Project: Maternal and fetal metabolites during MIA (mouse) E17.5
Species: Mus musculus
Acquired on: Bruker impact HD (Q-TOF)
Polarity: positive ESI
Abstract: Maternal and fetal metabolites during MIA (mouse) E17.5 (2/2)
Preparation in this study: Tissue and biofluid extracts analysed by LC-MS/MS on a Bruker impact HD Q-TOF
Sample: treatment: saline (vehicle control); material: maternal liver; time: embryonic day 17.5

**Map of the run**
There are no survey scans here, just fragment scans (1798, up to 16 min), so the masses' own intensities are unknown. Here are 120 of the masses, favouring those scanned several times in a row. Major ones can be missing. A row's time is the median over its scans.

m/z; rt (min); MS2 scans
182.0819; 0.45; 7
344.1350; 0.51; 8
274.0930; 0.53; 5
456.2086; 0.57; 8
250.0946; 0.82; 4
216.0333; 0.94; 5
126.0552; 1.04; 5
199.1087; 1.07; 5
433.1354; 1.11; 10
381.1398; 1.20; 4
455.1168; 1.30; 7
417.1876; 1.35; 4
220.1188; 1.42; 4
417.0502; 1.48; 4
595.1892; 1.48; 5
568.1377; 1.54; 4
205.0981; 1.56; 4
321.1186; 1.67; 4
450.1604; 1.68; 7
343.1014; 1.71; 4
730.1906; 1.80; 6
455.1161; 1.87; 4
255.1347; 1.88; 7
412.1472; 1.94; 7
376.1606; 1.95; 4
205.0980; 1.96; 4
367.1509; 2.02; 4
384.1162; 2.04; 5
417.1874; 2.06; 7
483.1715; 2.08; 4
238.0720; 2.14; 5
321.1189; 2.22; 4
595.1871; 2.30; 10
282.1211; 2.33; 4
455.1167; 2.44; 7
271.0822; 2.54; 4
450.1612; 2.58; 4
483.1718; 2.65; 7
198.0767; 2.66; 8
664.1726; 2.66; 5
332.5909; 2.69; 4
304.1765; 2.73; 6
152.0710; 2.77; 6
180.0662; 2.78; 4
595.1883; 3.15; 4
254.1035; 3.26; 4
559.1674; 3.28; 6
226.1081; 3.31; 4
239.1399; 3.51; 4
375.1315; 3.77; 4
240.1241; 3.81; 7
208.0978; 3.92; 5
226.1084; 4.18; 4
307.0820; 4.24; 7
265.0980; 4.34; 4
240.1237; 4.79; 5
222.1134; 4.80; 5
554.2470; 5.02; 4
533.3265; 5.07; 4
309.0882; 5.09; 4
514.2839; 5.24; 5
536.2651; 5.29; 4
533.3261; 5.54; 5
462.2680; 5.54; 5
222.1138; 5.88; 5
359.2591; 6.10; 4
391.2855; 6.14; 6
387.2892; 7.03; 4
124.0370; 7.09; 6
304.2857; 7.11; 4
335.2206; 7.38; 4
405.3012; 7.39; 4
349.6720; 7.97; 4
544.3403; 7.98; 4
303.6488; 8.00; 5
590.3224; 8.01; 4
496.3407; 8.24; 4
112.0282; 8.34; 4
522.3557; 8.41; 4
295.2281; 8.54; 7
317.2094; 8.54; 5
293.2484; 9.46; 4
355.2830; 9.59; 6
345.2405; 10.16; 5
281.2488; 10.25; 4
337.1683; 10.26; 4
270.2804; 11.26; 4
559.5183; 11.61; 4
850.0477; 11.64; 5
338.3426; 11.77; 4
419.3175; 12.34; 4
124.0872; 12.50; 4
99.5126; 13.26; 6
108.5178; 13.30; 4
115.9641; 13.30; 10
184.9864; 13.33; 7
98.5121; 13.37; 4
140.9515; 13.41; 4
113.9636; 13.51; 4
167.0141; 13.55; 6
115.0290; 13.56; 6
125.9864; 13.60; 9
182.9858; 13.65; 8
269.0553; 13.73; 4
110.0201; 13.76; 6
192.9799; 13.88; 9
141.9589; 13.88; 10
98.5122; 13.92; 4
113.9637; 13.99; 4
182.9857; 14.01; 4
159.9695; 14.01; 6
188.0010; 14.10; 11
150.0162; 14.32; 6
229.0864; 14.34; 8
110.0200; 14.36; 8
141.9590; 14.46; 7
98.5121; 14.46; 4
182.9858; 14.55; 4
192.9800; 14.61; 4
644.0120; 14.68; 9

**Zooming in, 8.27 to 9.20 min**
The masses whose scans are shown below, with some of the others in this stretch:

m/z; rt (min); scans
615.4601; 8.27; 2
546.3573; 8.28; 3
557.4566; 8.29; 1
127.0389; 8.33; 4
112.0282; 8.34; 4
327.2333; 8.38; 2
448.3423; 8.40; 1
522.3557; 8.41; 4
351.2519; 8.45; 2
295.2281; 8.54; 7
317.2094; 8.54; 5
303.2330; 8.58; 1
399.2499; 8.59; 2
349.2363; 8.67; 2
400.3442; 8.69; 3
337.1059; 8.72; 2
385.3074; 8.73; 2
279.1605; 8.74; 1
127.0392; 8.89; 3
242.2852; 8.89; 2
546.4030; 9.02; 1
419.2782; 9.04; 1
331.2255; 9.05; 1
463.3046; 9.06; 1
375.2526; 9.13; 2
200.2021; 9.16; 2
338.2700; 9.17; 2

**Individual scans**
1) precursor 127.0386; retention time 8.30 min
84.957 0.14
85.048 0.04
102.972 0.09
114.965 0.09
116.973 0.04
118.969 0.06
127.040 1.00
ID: Ion formula probably C6H7O3+. This scan alone may not settle the call.

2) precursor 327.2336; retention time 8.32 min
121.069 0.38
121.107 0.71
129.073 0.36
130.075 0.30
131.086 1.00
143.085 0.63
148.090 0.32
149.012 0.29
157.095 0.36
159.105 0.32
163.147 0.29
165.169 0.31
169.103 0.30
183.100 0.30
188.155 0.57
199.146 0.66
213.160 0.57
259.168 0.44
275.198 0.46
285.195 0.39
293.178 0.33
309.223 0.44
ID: Neutral losses: H2O to 309.223. Fragments with one fitting formula: 131.086 C10H11+.

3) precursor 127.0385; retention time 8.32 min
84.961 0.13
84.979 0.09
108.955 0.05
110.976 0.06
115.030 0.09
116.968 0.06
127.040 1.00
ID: Ion formula probably C6H7O3+. This scan alone may not settle the call.

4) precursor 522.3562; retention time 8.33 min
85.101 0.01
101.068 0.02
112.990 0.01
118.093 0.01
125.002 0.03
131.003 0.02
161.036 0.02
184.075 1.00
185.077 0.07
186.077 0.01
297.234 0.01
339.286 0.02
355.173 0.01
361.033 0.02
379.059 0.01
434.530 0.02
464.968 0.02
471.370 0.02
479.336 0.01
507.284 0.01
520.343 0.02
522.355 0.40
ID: Ion formula C26H53NO7P+; adduct and structure open. Confidence 1.00. Likely class: Glycerophospholipids.
Assigned peaks: 522.355 C26H53NO7P+ (precursor) | 184.075 C5H15NO4P+

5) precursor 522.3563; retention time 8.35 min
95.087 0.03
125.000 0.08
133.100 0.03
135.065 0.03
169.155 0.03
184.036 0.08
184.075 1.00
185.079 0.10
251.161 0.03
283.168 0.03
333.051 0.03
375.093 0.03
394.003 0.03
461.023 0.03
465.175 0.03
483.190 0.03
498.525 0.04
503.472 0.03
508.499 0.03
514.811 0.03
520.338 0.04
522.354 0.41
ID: Ion formula C26H53NO7P+; adduct and structure open.

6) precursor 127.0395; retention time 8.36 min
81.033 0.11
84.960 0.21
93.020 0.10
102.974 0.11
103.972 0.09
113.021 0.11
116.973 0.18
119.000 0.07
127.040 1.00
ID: Ion formula probably C6H7O3+.

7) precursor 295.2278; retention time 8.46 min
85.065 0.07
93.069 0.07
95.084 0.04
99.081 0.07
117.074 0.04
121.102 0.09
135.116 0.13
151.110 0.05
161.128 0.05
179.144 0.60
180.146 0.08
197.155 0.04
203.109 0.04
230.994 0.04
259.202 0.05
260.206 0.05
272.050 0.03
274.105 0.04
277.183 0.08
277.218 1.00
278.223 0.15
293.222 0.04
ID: Ion formula C18H31O3+; adduct and structure open. This scan alone may not settle the call. Confidence 0.97.
Assigned peaks: 277.218 C18H29O2+ | 179.144 C12H19O+ | 121.102 C9H13+ | 99.081 C6H11O+ | 85.065 C5H9O+

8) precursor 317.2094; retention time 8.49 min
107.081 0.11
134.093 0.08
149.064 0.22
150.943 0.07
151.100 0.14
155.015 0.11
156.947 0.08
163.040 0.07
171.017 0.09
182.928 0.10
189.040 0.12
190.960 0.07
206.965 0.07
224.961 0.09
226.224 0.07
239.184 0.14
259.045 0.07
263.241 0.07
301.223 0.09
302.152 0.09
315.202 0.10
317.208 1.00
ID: Ion formula C18H30NaO3+; adduct and structure open. Another ion of the same compound would help confirm this.

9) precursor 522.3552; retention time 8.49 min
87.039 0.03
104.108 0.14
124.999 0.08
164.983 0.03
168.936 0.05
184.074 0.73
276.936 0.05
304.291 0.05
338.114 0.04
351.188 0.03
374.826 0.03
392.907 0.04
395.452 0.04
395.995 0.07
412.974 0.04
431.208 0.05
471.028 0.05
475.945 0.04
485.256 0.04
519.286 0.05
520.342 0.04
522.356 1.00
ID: Level 3: LPC 18:1 | C26H52NO7P | [M+H]+. Double-bond position and branching are not determined.
Assigned peaks: 522.356 C26H53NO7P+ (precursor) | 184.074 C5H15NO4P+ | 104.108 C5H14NO+

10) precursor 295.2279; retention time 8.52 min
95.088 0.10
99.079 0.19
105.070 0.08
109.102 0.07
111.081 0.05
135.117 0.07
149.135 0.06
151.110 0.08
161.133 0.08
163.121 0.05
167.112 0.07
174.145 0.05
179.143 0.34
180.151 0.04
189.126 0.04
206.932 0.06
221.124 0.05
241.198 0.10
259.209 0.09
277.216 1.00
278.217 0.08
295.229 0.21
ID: Likely formula C18H30O3 ([M+H]+, ion C18H31O3+). Confidence 0.91.
Assigned peaks: 295.229 C18H31O3+ (precursor) | 277.216 C18H29O2+ | 179.143 C12H19O+ | 161.133 C12H17+ | 135.117 C10H15+ | 111.081 C7H11O+ | 109.102 C8H13+ | 105.070 C8H9+

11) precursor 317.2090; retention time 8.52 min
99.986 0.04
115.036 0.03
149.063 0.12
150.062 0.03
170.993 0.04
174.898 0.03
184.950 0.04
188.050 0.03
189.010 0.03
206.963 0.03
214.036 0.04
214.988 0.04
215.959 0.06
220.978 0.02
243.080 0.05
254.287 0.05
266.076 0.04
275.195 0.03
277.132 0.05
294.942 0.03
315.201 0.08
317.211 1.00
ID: Appears at about the same time as scan 10, and the two masses fit one molecule, C18H30O3, as [M+H]+ there and [M+Na]+ here. That would make the ion C18H30NaO3+.

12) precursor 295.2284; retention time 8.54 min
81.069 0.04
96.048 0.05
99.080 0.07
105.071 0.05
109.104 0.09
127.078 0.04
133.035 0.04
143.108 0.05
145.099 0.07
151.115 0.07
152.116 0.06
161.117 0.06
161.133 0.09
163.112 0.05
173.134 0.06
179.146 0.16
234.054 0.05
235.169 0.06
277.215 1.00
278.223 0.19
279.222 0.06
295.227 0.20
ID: Ion formula C18H31O3+; adduct and structure open.

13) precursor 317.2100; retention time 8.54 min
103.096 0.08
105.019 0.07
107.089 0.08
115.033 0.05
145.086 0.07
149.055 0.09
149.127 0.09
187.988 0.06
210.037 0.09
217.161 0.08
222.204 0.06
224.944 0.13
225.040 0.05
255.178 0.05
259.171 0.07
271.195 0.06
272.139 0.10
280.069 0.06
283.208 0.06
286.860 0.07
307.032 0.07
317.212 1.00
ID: Comes out with scan 10, and together they fit one molecule, C18H30O3, as [M+H]+ there and [M+Na]+ here. From this scan alone: Fragments with one fitting formula: 145.086 C7H13O3+, 105.019 C3H5O4+.

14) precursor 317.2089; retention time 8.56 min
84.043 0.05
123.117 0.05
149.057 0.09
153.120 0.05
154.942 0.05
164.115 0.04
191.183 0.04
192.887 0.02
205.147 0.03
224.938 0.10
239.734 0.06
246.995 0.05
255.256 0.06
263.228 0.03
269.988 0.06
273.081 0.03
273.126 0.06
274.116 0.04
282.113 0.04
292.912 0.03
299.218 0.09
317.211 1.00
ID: Comes out with scan 10, and together they fit one molecule, C18H30O3, as [M+H]+ there and [M+Na]+ here. That would make the ion C18H30NaO3+.

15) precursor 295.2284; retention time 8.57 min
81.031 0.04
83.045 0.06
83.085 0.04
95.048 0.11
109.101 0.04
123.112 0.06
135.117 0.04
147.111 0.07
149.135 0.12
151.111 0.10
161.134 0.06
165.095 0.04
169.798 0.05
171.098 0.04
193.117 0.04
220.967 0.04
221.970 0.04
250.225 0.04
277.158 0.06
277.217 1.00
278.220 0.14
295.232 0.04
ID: Ion formula C18H31O3+; adduct and structure open. Confidence 1.00.
Assigned peaks: 277.217 C18H29O2+ | 161.134 C12H17+ | 135.117 C10H15+ | 109.101 C8H13+ | 95.048 C6H7O+ | 83.085 C6H11+

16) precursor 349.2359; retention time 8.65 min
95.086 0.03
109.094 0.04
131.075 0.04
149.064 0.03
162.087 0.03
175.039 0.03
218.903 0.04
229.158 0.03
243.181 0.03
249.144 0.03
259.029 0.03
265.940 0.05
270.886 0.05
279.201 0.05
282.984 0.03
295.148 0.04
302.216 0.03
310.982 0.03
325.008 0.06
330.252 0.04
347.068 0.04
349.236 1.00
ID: Ion formula probably C19H34NaO4+. Another ion of the same compound would help confirm this.

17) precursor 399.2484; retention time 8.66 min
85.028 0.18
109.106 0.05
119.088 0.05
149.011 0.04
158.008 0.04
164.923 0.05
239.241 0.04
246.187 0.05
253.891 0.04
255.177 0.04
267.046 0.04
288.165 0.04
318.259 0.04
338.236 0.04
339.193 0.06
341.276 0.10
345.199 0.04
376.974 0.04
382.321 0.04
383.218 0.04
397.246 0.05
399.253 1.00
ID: Fragments with one fitting formula: 85.028 C4H5O2+.

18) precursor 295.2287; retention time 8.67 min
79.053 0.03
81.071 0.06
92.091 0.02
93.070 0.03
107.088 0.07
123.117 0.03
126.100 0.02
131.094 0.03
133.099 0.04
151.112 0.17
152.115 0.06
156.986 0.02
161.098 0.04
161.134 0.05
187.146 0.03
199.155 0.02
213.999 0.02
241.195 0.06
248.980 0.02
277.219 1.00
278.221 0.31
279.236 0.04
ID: Ion formula probably C18H31O3+.

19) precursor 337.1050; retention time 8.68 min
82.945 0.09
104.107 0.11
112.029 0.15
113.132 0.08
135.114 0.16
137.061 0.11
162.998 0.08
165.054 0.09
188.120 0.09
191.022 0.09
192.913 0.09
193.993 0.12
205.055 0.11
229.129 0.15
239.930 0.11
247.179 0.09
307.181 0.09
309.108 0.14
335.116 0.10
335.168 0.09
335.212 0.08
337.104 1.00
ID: Fragments with one fitting formula: 113.132 C8H17+, 104.107 C5H14NO+. Often a marker: 104.107 (choline); isomers are possible.

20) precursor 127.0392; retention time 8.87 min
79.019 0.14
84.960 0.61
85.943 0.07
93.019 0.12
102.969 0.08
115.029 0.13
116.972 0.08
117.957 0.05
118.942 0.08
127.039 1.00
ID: Ion formula probably C6H7O3+.

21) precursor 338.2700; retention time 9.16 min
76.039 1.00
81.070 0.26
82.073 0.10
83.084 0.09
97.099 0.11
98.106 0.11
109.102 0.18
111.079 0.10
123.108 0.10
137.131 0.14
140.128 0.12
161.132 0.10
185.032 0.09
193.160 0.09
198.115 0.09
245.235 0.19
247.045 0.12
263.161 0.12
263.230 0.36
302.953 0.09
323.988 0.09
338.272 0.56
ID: Likely the lipid FA 18:2 amide of glycine (C20H35NO3, [M+H]+). Confidence 0.75.
Assigned peaks: 338.272 C20H36NO3+ (precursor) | 109.102 C8H13+ | 81.070 C6H9+ | 76.039 C2H6NO2+

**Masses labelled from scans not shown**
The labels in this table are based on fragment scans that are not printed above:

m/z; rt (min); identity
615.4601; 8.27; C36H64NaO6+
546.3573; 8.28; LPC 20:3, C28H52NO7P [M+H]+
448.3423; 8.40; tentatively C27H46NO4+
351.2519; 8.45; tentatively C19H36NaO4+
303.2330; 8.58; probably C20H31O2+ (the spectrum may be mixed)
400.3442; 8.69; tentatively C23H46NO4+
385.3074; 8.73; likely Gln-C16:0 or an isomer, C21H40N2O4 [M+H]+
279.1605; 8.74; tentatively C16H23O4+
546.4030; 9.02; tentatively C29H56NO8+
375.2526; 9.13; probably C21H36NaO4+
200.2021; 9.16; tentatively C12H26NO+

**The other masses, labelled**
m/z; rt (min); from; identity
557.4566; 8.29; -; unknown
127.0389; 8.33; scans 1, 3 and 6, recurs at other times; tentatively C6H7O3+ (perhaps background, or a peak's tail)
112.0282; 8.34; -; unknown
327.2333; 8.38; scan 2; unknown
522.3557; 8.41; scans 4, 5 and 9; LPC 18:1, C26H52NO7P [M+H]+
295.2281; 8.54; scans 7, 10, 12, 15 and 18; probably C18H30O3 [M+H]+
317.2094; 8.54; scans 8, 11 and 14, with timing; probably [M+Na]+ of the molecule that gives 295.2281 (C18H30O3)
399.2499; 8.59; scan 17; unknown
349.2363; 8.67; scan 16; tentatively C19H34NaO4+
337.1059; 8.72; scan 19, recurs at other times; unknown (perhaps background, or a peak's tail)
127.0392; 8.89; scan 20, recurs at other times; tentatively C6H7O3+ (perhaps background, or a peak's tail)
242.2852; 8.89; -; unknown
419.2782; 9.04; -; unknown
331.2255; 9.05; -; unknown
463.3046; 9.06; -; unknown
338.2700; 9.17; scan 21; likely FA 18:2 amide of glycine, C20H35NO3 [M+H]+

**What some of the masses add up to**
- At 8.54 min, 2 masses probably come from one molecule, C18H30O3: 295.2281 [M+H]+ and 317.2094 [M+Na]+.